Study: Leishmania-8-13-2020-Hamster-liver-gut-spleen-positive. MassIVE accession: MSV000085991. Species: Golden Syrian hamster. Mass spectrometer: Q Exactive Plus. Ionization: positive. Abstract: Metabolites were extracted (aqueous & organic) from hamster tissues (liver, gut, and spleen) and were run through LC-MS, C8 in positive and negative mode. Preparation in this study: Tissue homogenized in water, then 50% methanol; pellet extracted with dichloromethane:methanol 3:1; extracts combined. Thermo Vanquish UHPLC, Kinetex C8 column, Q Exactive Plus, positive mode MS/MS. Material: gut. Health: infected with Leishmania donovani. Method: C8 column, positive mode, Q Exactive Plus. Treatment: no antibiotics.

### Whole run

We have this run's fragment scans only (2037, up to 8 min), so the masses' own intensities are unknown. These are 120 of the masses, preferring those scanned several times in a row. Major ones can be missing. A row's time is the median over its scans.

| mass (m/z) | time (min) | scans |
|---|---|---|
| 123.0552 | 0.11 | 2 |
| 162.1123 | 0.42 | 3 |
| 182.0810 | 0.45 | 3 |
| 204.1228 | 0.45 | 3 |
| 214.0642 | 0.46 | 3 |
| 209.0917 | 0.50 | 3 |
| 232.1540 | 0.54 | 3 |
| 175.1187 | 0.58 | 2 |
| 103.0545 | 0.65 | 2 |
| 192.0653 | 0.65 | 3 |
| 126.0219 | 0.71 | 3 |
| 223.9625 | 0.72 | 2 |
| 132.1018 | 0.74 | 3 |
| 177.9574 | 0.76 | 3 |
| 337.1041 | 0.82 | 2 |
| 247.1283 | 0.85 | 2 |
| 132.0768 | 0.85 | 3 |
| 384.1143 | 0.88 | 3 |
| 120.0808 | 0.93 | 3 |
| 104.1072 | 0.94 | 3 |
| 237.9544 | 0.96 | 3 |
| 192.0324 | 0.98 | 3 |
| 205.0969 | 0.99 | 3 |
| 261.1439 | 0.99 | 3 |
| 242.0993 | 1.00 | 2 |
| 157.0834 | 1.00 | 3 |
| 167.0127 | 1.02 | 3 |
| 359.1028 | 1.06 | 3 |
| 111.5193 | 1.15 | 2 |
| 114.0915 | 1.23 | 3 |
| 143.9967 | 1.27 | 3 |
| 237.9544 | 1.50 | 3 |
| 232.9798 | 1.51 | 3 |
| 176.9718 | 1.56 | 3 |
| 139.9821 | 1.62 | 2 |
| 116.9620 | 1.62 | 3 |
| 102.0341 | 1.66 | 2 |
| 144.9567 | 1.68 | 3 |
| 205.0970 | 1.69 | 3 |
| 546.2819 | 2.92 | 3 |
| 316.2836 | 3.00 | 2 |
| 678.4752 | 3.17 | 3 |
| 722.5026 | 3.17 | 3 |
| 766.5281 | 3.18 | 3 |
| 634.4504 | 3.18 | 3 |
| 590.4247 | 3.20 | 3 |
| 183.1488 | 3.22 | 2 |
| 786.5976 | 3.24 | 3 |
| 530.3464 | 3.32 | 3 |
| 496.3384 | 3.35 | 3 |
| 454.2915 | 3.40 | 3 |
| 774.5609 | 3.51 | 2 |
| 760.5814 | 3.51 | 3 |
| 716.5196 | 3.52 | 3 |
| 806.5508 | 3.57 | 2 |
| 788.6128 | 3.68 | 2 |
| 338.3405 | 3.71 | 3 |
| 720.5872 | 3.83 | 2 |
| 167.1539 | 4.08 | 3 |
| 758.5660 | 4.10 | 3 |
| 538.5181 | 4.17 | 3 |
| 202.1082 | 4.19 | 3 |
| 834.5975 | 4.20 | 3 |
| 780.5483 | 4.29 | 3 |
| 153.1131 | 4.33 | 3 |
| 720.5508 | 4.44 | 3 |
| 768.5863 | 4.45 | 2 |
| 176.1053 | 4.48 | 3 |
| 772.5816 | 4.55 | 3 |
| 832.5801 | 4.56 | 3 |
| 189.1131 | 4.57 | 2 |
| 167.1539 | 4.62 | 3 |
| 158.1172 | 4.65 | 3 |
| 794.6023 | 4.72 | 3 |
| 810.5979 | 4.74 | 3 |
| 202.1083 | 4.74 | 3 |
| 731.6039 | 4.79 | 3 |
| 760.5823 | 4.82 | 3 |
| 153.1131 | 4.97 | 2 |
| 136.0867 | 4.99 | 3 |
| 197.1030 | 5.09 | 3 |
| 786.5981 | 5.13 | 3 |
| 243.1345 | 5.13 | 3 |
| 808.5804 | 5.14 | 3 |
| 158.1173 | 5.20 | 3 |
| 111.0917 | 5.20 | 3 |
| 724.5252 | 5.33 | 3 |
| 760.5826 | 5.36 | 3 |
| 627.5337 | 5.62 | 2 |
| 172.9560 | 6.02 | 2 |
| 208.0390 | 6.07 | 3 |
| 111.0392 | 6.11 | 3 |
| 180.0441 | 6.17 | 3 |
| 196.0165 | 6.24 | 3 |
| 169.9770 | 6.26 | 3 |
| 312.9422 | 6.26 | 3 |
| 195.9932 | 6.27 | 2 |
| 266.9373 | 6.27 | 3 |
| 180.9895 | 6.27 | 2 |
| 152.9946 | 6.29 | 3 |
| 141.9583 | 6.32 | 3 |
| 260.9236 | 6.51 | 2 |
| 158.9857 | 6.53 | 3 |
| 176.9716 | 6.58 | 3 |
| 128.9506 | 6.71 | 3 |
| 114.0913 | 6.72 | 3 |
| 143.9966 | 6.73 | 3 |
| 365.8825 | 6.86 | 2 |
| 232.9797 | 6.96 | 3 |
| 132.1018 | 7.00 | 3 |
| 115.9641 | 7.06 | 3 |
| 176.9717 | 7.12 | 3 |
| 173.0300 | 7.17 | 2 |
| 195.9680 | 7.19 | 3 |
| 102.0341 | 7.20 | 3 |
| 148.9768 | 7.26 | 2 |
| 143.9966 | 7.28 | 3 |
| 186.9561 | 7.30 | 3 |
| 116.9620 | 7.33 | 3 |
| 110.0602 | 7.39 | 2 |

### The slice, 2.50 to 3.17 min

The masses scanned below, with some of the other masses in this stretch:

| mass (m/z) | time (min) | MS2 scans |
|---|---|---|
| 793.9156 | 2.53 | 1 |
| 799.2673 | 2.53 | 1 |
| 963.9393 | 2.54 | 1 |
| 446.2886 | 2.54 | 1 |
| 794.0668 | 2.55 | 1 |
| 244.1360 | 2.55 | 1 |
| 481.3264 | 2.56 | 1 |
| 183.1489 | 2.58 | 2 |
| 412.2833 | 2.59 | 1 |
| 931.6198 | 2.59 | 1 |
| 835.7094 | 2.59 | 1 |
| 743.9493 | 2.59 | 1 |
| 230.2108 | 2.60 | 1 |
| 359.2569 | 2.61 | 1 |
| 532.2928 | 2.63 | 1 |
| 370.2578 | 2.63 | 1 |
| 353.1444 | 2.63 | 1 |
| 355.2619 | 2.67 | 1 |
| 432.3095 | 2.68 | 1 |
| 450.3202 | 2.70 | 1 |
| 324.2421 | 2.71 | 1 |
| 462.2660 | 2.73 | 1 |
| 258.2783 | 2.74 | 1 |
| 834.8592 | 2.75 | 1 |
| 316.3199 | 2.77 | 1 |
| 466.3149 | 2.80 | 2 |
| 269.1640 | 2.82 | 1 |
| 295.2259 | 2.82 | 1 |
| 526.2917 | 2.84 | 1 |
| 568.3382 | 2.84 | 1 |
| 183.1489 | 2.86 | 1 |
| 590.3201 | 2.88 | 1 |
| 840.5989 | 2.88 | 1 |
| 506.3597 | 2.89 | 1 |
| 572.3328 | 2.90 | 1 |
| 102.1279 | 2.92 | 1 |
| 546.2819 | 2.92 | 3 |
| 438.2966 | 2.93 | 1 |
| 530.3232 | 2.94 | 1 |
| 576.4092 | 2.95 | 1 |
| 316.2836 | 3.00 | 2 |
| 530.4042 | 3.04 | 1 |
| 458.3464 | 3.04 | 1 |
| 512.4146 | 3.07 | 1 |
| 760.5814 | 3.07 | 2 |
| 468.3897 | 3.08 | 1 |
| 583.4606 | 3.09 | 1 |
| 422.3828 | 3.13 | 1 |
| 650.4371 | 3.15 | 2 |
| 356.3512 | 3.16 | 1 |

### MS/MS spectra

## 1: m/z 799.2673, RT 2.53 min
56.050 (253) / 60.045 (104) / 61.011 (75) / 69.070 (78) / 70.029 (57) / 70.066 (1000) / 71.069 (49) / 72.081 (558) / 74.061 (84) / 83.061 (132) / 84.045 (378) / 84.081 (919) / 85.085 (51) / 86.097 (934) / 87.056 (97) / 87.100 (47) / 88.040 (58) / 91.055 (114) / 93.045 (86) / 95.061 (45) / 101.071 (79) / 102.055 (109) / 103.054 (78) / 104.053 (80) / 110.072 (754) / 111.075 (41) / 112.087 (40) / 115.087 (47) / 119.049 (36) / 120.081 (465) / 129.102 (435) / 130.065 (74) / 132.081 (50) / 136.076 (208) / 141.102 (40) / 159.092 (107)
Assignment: By mass alone: 159.092 C10H11N2+, 132.081 C9H10N+, 130.065 C9H8N+, 120.081 C8H10N+, 110.072 C5H8N3+, 103.054 C8H7+, 102.055 C4H8NO2+, 101.071 C4H9N2O+, 93.045 C5H5N2+, 91.055 C7H7+, 88.040 C3H6NO2+, 87.056 C3H7N2O+, 86.097 C5H12N+, 84.081 C5H10N+, 84.045 C4H6NO+, 83.061 C4H7N2+, 74.061 C3H8NO+, 72.081 C4H10N+, 70.066 C4H8N+, 70.029 C3H4NO+, 69.070 C5H9+, 60.045 C2H6NO+, 56.050 C3H6N+.

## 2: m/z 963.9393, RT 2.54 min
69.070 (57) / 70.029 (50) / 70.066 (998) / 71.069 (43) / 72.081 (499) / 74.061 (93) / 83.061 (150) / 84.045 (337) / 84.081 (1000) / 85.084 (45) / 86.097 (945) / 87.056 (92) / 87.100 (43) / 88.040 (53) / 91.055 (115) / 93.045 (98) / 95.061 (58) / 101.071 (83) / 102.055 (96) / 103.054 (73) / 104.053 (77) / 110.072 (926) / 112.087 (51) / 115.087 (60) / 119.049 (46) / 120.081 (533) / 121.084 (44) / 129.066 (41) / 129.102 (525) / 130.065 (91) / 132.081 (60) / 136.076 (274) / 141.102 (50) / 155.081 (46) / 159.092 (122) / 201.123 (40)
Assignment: By mass alone: 159.092 C10H11N2+, 132.081 C9H10N+, 130.065 C9H8N+, 120.081 C8H10N+, 115.087 C5H11N2O+, 112.087 C5H10N3+, 110.072 C5H8N3+, 103.054 C8H7+, 102.055 C4H8NO2+, 101.071 C4H9N2O+, 95.061 C5H7N2+, 93.045 C5H5N2+, 91.055 C7H7+, 88.040 C3H6NO2+, 87.056 C3H7N2O+, 86.097 C5H12N+, 84.081 C5H10N+, 84.045 C4H6NO+, 83.061 C4H7N2+, 74.061 C3H8NO+, 72.081 C4H10N+, 70.066 C4H8N+, 70.029 C3H4NO+, 69.070 C5H9+.

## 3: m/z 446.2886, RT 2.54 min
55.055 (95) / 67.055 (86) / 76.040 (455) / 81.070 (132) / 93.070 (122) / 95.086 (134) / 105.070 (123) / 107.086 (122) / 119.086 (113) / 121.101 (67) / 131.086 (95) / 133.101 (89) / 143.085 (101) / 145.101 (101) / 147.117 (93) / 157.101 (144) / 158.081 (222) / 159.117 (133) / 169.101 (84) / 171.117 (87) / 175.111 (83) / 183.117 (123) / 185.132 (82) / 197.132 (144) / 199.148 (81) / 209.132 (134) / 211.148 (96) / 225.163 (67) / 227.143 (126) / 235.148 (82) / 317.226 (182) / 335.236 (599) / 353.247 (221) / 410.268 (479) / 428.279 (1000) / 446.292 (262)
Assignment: The ion is C26H40NO5+. (p = 0.99).
Annotated peaks: 55.055 = C4H7+; 67.055 = C5H7+; 76.040 = C2H6NO2+; 81.070 = C6H9+; 93.070 = C7H9+; 95.086 = C7H11+; 105.070 = C8H9+; 107.086 = C8H11+; 119.086 = C9H11+; 121.101 = C9H13+; 131.086 = C10H11+; 133.101 = C10H13+; 143.085 = C11H11+; 145.101 = C11H13+; 147.117 = C11H15+; 157.101 = C12H13+; 158.081 = C7H12NO3+; 159.117 = C12H15+; 169.101 = C13H13+; 171.117 = C13H15+; 175.111 = C12H15O+; 183.117 = C14H15+; 185.132 = C14H17+; 197.132 = C15H17+; 199.148 = C15H19+; 209.132 = C16H17+; 211.148 = C16H19+; 225.163 = C17H21+; 227.143 = C16H19O+; 235.148 = C18H19+; 317.226 = C24H29+; 335.236 = C24H31O+; 353.247 = C24H33O2+ (C2H7NO3 lost); 410.268 = C26H36NO3+ (2 H2O lost); 428.279 = C26H38NO4+ (H2O lost); 446.292 = precursor

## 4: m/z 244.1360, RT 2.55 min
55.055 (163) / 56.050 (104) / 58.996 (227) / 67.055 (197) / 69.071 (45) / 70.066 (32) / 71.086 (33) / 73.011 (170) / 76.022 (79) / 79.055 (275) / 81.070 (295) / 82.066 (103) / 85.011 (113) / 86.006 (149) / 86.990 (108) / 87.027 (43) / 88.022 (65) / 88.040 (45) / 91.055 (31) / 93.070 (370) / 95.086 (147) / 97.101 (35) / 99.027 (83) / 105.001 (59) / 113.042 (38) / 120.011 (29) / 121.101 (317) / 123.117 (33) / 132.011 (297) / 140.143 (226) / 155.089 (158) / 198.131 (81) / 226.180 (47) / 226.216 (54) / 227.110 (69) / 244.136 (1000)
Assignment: Ion C12H22NO2S+, likely [M+H]+ of C12H21NO2S; structure open. (p = 0.85).
Possible structures for C12H21NO2S [M+H]+ (probability): CCCCCC=CCC1NC(C(=O)O)CS1 (in silico), p=0.17; CC(C)=CCCC(C)C1NC(C(=O)O)CS1, p=0.04; something else, p=0.79
Annotated peaks: 55.055 = C4H7+ (C8H15NO2S lost); 56.050 = C3H6N+ (C9H16O2S lost); 58.996 = C2H3S+ (C10H19NO2 lost); 67.055 = C5H7+ (C7H15NO2S lost); 69.071 = C5H9+ (C7H13NO2S lost); 70.066 = C4H8N+ (C8H14O2S lost); 71.086 = C5H11+ (C7H11NO2S lost); 73.011 = C3H5S+ (C9H17NO2 lost); 76.022 = C2H6NS+ (C10H16O2 lost); 79.055 = C6H7+ (C6H15NO2S lost); 81.070 = C6H9+ (C6H13NO2S lost); 82.066 = C5H8N+ (C7H14O2S lost); 85.011 = C4H5S+ (C8H17NO2 lost); 86.006 = C3H4NS+ (C9H18O2 lost); 86.990 = C3H3OS+ (C9H19NO lost); 87.027 = C4H7S+ (C8H15NO2 lost); 88.022 = C3H6NS+ (C9H16O2 lost); 88.040 = C3H6NO2+ (C9H16S lost); 91.055 = C7H7+; 93.070 = C7H9+ (C5H13NO2S lost); 95.086 = C7H11+ (C5H11NO2S lost); 97.101 = C7H13+ (C5H9NO2S lost); 99.027 = C5H7S+ (C7H15NO2 lost); 105.001 = C3H5O2S+ (C9H17N lost); 113.042 = C6H9S+ (C6H13NO2 lost); 120.011 = C3H6NO2S+ (C9H16 lost); 121.101 = C9H13+ (C3H9NO2S lost); 123.117 = C9H15+ (C3H7NO2S lost); 132.011 = C4H6NO2S+ (C8H16 lost); 140.143 = C9H18N+ (C3H4O2S lost); 155.089 = C9H15S+ (C3H7NO2 lost); 198.131 = C11H20NS+ (CH2O2 lost); 227.110 = C12H19O2S+ (NH3 lost); 244.136 = precursor

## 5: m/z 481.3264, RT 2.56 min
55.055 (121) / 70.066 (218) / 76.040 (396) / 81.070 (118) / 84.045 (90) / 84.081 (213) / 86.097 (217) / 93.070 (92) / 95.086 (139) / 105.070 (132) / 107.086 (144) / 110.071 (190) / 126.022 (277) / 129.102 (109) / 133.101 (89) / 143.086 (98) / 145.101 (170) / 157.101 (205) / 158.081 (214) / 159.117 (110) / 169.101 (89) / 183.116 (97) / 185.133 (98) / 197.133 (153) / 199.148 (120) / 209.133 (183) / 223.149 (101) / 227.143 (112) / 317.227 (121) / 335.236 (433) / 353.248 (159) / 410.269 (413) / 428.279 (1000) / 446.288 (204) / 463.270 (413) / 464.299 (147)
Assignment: The ion is C26H45N2O6+. Another ion of the same compound would help confirm this. (p = 0.98).
Annotated peaks: 55.055 = C4H7+; 70.066 = C4H8N+; 76.040 = C2H6NO2+; 81.070 = C6H9+; 84.045 = C4H6NO+; 84.081 = C5H10N+; 86.097 = C5H12N+; 93.070 = C7H9+; 95.086 = C7H11+; 105.070 = C8H9+; 107.086 = C8H11+; 129.102 = C6H13N2O+; 133.101 = C10H13+; 143.086 = C11H11+; 145.101 = C11H13+; 157.101 = C12H13+; 158.081 = C7H12NO3+; 159.117 = C12H15+; 169.101 = C13H13+; 183.116 = C14H15+; 185.133 = C14H17+; 197.133 = C15H17+; 199.148 = C15H19+; 209.133 = C16H17+; 223.149 = C17H19+; 227.143 = C16H19O+; 317.227 = C24H29+; 335.236 = C24H31O+; 353.248 = C24H33O2+; 410.269 = C26H36NO3+; 428.279 = C26H38NO4+ (2 H2O + NH3 lost)

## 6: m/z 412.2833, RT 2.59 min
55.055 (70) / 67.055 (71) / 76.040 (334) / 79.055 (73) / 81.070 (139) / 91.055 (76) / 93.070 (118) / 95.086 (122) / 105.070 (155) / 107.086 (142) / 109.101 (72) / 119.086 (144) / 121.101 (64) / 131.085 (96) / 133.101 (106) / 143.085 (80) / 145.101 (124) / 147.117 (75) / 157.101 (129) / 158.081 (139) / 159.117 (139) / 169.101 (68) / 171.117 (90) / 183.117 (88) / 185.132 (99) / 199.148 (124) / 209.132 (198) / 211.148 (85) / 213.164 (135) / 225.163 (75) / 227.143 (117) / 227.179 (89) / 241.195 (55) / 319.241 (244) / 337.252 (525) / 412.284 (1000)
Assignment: The ion is C26H38NO3+. (p = 0.99). Likely class: Steroids and steroid derivatives.
Annotated peaks: 55.055 = C4H7+; 67.055 = C5H7+; 76.040 = C2H6NO2+; 79.055 = C6H7+; 81.070 = C6H9+; 91.055 = C7H7+; 93.070 = C7H9+; 95.086 = C7H11+; 105.070 = C8H9+; 107.086 = C8H11+; 109.101 = C8H13+; 119.086 = C9H11+; 121.101 = C9H13+; 131.085 = C10H11+; 133.101 = C10H13+; 143.085 = C11H11+; 145.101 = C11H13+; 147.117 = C11H15+; 157.101 = C12H13+; 158.081 = C7H12NO3+; 159.117 = C12H15+; 169.101 = C13H13+; 171.117 = C13H15+; 183.117 = C14H15+; 185.132 = C14H17+; 199.148 = C15H19+; 209.132 = C16H17+; 211.148 = C16H19+; 213.164 = C16H21+ (C10H17NO3 lost); 225.163 = C17H21+ (C9H17NO3 lost); 227.143 = C16H19O+ (C10H19NO2 lost); 241.195 = C18H25+ (C8H13NO3 lost); 319.241 = C24H31+ (C2H7NO3 lost); 337.252 = C24H33O+ (C2H5NO2 lost); 412.284 = precursor

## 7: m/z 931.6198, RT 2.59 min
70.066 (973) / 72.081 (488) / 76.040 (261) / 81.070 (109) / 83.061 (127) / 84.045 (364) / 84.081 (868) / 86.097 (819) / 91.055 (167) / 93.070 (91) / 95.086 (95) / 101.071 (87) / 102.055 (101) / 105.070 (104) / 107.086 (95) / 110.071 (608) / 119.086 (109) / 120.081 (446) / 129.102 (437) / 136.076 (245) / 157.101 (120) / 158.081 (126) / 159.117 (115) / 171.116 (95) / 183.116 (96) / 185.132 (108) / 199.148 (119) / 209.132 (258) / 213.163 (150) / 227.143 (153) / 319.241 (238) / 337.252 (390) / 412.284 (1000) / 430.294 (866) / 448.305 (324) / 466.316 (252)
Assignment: The ion is C52H87N2O12+. Another ion of the same compound would help confirm this. (p = 0.90).
Annotated peaks: 70.066 = C4H8N+; 72.081 = C4H10N+; 76.040 = C2H6NO2+; 81.070 = C6H9+; 83.061 = C4H7N2+; 84.045 = C4H6NO+; 84.081 = C5H10N+; 86.097 = C5H12N+; 91.055 = C7H7+; 93.070 = C7H9+; 95.086 = C7H11+; 101.071 = C4H9N2O+; 102.055 = C4H8NO2+; 105.070 = C8H9+; 107.086 = C8H11+; 119.086 = C9H11+; 120.081 = C8H10N+; 129.102 = C6H13N2O+; 136.076 = C8H10NO+; 157.101 = C12H13+; 158.081 = C7H12NO3+; 159.117 = C12H15+; 171.116 = C13H15+; 185.132 = C14H17+; 199.148 = C15H19+; 209.132 = C16H17+; 213.163 = C16H21+; 227.143 = C16H19O+; 319.241 = C24H31+; 337.252 = C24H33O+; 412.284 = C26H38NO3+; 430.294 = C26H40NO4+; 448.305 = C26H42NO5+; 466.316 = C26H44NO6+

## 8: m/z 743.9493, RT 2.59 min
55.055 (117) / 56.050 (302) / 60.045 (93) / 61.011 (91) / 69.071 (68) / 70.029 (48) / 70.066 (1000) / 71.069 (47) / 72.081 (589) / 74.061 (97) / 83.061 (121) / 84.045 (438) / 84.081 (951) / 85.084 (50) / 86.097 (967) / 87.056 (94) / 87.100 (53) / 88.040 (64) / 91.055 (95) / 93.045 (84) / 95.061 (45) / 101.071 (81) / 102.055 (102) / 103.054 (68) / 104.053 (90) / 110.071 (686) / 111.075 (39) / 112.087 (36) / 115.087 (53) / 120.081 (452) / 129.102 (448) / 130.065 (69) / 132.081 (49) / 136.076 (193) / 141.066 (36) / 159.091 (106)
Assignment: By mass alone: 159.091 C10H11N2+, 130.065 C9H8N+, 120.081 C8H10N+, 115.087 C5H11N2O+, 110.071 C5H8N3+, 103.054 C8H7+, 102.055 C4H8NO2+, 101.071 C4H9N2O+, 93.045 C5H5N2+, 91.055 C7H7+, 88.040 C3H6NO2+, 87.056 C3H7N2O+, 86.097 C5H12N+, 84.081 C5H10N+, 84.045 C4H6NO+, 83.061 C4H7N2+, 74.061 C3H8NO+, 72.081 C4H10N+, 70.066 C4H8N+, 69.071 C5H9+, 60.045 C2H6NO+, 56.050 C3H6N+, 55.055 C4H7+.

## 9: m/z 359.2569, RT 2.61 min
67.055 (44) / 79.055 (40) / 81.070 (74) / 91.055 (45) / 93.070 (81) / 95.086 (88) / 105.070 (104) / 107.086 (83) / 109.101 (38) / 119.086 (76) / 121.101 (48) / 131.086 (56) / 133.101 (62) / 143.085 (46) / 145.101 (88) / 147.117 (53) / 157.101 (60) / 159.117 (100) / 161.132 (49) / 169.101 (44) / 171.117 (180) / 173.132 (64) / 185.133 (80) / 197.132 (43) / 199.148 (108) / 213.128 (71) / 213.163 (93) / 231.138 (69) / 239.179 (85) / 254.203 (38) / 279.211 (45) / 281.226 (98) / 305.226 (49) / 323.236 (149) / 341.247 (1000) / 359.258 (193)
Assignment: [M+H-2H2O]+ of C23H38O5; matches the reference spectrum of CC(CC(=O)O)C1CCC2C3C(O)CC4CC(O)CCC4(C)C3CC(O)C12C.
Annotated peaks: 105.070 = C8H9+; 107.086 = C8H11+; 119.086 = C9H11+; 121.101 = C9H13+; 131.086 = C10H11+; 133.101 = C10H13+; 143.085 = C11H11+; 145.101 = C11H13+; 147.117 = C11H15+; 157.101 = C12H13+; 159.117 = C12H15+; 161.132 = C12H17+ (C11H18O3 lost); 169.101 = C13H13+ (C10H22O3 lost); 171.117 = C13H15+ (C10H20O3 lost); 173.132 = C13H17+ (C10H18O3 lost); 185.133 = C14H17+ (C9H18O3 lost); 197.132 = C15H17+ (C8H18O3 lost); 199.148 = C15H19+ (C8H16O3 lost); 213.128 = C15H17O+ (C8H18O2 lost); 213.163 = C16H21+ (C7H14O3 lost); 231.138 = C15H19O2+ (C8H16O lost); 239.179 = C18H23+ (C5H12O3 lost); 279.211 = C21H27+; 281.226 = C21H29+ (C2H6O3 lost); 305.226 = C23H29+ (3 H2O lost); 323.236 = C23H31O+ (2 H2O lost); 341.247 = C23H33O2+ (H2O lost); 359.258 = precursor

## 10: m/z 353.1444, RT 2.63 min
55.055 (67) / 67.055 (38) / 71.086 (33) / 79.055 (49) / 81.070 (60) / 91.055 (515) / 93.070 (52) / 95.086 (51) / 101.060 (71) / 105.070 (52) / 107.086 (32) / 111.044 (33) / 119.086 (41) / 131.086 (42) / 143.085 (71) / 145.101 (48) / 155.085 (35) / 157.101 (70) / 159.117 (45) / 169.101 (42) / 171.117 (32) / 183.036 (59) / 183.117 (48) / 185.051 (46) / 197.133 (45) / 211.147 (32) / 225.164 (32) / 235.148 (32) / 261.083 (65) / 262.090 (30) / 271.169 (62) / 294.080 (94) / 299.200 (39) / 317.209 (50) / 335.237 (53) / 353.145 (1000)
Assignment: The ion is C25H22P+.

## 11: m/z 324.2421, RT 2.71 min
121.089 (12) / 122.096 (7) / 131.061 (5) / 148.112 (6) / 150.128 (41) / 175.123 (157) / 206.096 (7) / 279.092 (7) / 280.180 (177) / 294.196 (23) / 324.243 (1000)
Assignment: [M+H]+ of C21H29N3, probably 4-[4-(diethylamino)benzenecarboximidoyl]-N,N-diethylaniline, CCN(CC)c1ccc(C(=N)c2ccc(N(CC)CC)cc2)cc1. (p = 0.72).
Possible structures for C21H29N3 [M+H]+ (probability): 4-[4-(diethylamino)benzenecarboximidoyl]-N,N-diethylaniline, CCN(CC)c1ccc(C(=N)c2ccc(N(CC)CC)cc2)cc1, p=0.72; 4-[[4-(diethylamino)phenyl]iminomethyl]-N,N-diethylaniline, CCN(CC)c1ccc(C=Nc2ccc(N(CC)CC)cc2)cc1, p=0.03; something else, p=0.25
Annotated peaks: 150.128 = C10H16N+ (C11H14N2 lost); 175.123 = C11H15N2+ (C10H15N lost); 280.180 = C18H22N3+ (C3H8 lost); 294.196 = C19H24N3+ (C2H6 lost); 324.243 = precursor

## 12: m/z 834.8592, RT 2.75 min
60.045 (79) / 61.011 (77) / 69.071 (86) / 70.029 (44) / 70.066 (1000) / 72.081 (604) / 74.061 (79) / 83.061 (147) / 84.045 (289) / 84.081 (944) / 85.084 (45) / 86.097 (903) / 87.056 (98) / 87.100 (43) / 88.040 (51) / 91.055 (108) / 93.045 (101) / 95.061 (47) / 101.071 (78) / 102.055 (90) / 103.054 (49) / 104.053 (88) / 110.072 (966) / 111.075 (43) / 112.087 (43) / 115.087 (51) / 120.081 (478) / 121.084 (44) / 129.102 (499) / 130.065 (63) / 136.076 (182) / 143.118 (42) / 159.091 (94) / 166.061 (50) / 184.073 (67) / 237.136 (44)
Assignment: By mass alone: 159.091 C10H11N2+, 136.076 C8H10NO+, 130.065 C9H8N+, 120.081 C8H10N+, 115.087 C5H11N2O+, 110.072 C5H8N3+, 102.055 C4H8NO2+, 101.071 C4H9N2O+, 93.045 C5H5N2+, 91.055 C7H7+, 88.040 C3H6NO2+, 87.056 C3H7N2O+, 86.097 C5H12N+, 84.081 C5H10N+, 84.045 C4H6NO+, 83.061 C4H7N2+, 74.061 C3H8NO+, 72.081 C4H10N+, 70.066 C4H8N+, 69.071 C5H9+, 60.045 C2H6NO+.

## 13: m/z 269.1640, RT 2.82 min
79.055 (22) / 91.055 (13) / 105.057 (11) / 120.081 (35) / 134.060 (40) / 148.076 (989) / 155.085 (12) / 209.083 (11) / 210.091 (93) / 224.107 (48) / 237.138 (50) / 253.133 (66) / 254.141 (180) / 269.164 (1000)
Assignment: Ion C17H21N2O+, likely [M+H]+ of C17H20N2O; structure open. (p = 0.74).
Possible structures for C17H20N2O [M+H]+ (probability): Michler`s ketone, CN(C)c1ccc(C(=O)c2ccc(N(C)C)cc2)cc1, p=0.34; something else, p=0.66
Annotated peaks: 148.076 = C9H10NO+ (C8H11N lost); 210.091 = C14H12NO+ (C3H9N lost); 224.107 = C15H14NO+ (C2H7N lost); 237.138 = C16H17N2+ (CH4O lost); 253.133 = C16H17N2O+ (CH4 lost); 254.141 = C16H18N2O+•; 269.164 = precursor

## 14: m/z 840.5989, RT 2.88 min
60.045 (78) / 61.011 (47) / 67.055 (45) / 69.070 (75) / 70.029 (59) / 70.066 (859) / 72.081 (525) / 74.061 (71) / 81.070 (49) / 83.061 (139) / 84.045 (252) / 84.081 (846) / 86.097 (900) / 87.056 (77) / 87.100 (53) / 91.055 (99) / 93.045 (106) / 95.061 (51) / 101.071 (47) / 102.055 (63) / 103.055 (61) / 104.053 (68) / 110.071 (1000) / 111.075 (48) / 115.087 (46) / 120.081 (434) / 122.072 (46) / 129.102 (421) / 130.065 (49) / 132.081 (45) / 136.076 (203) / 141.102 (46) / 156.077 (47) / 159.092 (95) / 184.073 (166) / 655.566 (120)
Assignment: By mass alone: 159.092 C10H11N2+, 120.081 C8H10N+, 110.071 C5H8N3+, 103.055 C8H7+, 102.055 C4H8NO2+, 95.061 C5H7N2+, 93.045 C5H5N2+, 91.055 C7H7+, 87.056 C3H7N2O+, 86.097 C5H12N+, 84.081 C5H10N+, 84.045 C4H6NO+, 83.061 C4H7N2+, 74.061 C3H8NO+, 72.081 C4H10N+, 70.066 C4H8N+, 70.029 C3H4NO+, 69.070 C5H9+, 60.045 C2H6NO+.

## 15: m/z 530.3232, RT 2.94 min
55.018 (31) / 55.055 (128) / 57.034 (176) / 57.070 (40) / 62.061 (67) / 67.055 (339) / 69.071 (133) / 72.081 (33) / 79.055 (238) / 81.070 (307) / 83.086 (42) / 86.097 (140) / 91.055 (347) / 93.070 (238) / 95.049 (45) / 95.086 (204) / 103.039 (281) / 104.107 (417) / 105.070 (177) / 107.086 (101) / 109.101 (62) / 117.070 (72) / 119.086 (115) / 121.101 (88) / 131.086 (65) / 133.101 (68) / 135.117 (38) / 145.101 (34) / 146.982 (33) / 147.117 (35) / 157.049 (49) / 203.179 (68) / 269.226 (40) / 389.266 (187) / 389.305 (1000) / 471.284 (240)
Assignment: Ion C27H49NO7P+, likely [M+H]+ of C27H48NO7P; structure open. (p = 0.96). Likely class: Glycerophospholipids.
Annotated peaks: 55.055 = C4H7+; 57.034 = C3H5O+; 62.061 = C2H8NO+; 67.055 = C5H7+; 69.071 = C5H9+; 79.055 = C6H7+; 81.070 = C6H9+; 83.086 = C6H11+; 86.097 = C5H12N+; 91.055 = C7H7+; 93.070 = C7H9+; 95.049 = C6H7O+; 95.086 = C7H11+; 103.039 = C4H7O3+; 104.107 = C5H14NO+; 105.070 = C8H9+; 107.086 = C8H11+; 109.101 = C8H13+; 117.070 = C9H9+; 119.086 = C9H11+; 121.101 = C9H13+; 131.086 = C10H11+; 133.101 = C10H13+; 157.049 = C7H9O4+; 203.179 = C15H23+; 269.226 = C20H29+; 389.305 = C25H41O3+ (C2H8NO4P lost)

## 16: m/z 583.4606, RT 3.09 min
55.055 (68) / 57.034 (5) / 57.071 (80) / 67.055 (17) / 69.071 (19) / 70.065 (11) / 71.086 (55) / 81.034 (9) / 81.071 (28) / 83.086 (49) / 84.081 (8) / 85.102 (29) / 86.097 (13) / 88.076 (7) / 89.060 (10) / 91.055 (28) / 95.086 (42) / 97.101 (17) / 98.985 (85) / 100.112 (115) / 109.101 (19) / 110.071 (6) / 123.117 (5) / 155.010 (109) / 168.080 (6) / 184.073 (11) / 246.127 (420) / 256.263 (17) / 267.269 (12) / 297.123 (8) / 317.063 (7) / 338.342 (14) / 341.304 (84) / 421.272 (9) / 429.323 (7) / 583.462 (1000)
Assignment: By mass alone: 100.112 C6H14N+, 95.086 C7H11+, 91.055 C7H7+, 85.102 C6H13+, 83.086 C6H11+, 81.071 C6H9+, 71.086 C5H11+, 57.071 C4H9+, 55.055 C4H7+.

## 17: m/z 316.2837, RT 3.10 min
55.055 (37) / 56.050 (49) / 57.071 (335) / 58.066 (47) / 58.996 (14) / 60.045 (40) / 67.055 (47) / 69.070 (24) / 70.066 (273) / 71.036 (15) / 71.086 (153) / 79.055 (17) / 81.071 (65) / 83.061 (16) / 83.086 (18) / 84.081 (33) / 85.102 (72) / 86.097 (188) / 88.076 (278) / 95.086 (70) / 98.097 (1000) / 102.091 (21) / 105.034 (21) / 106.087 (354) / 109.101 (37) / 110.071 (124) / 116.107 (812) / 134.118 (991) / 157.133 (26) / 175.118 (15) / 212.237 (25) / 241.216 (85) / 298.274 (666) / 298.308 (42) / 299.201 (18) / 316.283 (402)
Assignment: [M+H]+ of C18H37NO3; a weak lead is N,N-bis(2-hydroxypropyl)dodecanamide, CCCCCCCCCCCC(=O)N(CC(C)O)CC(C)O or something close to it. (p = 0.62). Likely class: Fatty Acyls.
Annotated peaks: 56.050 = C3H6N+; 57.071 = C4H9+; 58.066 = C3H8N+; 67.055 = C5H7+; 70.066 = C4H8N+; 71.086 = C5H11+; 81.071 = C6H9+; 85.102 = C6H13+; 86.097 = C5H12N+; 88.076 = C4H10NO+; 95.086 = C7H11+; 98.097 = C6H12N+; 106.087 = C4H12NO2+; 116.107 = C6H14NO+; 134.118 = C6H16NO2+ (C12H22O lost); 241.216 = C15H29O2+ (C3H9NO lost); 298.274 = C18H36NO2+ (H2O lost); 316.283 = precursor

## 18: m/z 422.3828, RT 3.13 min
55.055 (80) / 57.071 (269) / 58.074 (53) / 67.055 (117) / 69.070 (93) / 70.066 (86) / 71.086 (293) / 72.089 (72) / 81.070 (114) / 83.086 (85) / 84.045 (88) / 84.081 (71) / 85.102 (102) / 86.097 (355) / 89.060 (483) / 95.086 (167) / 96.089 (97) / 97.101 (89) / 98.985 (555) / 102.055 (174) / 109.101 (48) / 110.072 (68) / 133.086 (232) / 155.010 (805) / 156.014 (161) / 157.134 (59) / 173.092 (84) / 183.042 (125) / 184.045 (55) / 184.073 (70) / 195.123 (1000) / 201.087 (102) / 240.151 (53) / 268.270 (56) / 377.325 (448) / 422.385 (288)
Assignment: Best ion formula, uncertain: C23H52NO5+. This scan alone may not settle the call. (p = 0.75).
Annotated peaks: 55.055 = C4H7+; 57.071 = C4H9+; 67.055 = C5H7+; 69.070 = C5H9+; 71.086 = C5H11+; 81.070 = C6H9+; 83.086 = C6H11+; 85.102 = C6H13+; 95.086 = C7H11+; 97.101 = C7H13+; 109.101 = C8H13+; 195.123 = C8H19O5+; 377.325 = C21H45O5+ (C2H7N lost); 422.385 = precursor

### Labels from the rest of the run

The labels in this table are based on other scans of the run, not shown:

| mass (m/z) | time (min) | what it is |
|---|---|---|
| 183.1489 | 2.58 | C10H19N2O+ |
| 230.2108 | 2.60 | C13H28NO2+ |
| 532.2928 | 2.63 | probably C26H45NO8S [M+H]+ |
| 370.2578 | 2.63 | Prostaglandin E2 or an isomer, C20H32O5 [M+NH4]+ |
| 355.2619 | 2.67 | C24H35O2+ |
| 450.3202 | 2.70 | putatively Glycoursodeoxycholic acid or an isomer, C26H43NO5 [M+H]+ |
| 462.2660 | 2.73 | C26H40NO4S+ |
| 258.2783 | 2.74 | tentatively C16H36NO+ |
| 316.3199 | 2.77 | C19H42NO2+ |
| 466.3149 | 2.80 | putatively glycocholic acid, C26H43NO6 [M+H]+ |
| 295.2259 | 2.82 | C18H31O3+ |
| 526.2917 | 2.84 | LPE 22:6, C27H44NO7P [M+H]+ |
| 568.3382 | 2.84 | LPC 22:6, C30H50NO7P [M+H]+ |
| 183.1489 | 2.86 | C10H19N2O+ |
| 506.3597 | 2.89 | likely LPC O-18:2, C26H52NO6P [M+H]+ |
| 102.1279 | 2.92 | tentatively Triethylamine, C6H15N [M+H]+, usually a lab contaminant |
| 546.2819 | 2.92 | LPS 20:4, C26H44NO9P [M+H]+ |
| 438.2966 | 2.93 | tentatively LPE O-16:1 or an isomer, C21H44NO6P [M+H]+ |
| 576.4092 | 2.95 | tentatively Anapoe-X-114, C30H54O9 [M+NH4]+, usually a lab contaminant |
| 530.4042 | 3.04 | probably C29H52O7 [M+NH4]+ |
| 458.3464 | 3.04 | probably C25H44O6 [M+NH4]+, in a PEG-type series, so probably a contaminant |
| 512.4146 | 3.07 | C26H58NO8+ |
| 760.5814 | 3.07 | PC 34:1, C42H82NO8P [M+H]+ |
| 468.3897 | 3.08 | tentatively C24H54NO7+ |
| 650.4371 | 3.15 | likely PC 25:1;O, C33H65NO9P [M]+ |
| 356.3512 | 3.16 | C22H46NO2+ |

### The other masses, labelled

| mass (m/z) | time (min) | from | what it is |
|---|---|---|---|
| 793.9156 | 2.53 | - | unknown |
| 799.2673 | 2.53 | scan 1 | unknown |
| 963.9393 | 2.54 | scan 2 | unknown |
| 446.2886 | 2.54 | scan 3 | C26H40NO5+ |
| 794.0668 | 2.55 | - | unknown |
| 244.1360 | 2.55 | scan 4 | probably C12H21NO2S [M+H]+ |
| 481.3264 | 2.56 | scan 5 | probably C26H45N2O6+ |
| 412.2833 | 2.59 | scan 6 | C26H38NO3+ |
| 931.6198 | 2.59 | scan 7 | probably C52H87N2O12+ |
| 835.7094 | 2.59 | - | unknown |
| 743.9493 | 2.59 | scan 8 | unknown |
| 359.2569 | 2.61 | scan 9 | putatively CC(CC(=O)O)C1CCC2C3C(O)CC4CC(O)CCC4(C)C3CC(O)C12C, C23H38O5 [M+H-2H2O]+ |
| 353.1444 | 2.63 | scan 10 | probably C25H22P+ |
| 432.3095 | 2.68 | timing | probably [M+H-H2O]+ of the molecule that gives 450.3202 (putatively Glycoursodeoxycholic acid or an isomer) |
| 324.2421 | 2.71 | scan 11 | likely 4-[4-(diethylamino)benzenecarboximidoyl]-N,N-diethylaniline, C21H29N3 [M+H]+, usually a lab contaminant |
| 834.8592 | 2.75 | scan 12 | unknown |
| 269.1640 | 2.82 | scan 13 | probably C17H20N2O [M+H]+ |
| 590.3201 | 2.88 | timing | probably [M+Na]+ of the molecule that gives 568.3382 (LPC 22:6) |
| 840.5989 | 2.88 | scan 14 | unknown |
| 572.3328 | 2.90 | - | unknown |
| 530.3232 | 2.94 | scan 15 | probably C27H48NO7P [M+H]+ |
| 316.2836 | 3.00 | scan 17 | tentatively N,N-bis(2-hydroxypropyl)dodecanamide or an isomer, C18H37NO3 [M+H]+, usually a lab contaminant |
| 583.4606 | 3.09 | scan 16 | unknown |
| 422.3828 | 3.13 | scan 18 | tentatively C23H52NO5+ |

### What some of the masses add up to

- At 2.70 min, 2 masses probably come from one molecule, putatively Glycoursodeoxycholic acid or an isomer (C26H43NO5): 450.3202 [M+H]+ and 432.3095 [M+H-H2O]+.
- At 2.84 min, 2 masses probably come from one molecule, LPC 22:6 (C30H50NO7P): 568.3382 [M+H]+ and 590.3201 [M+Na]+.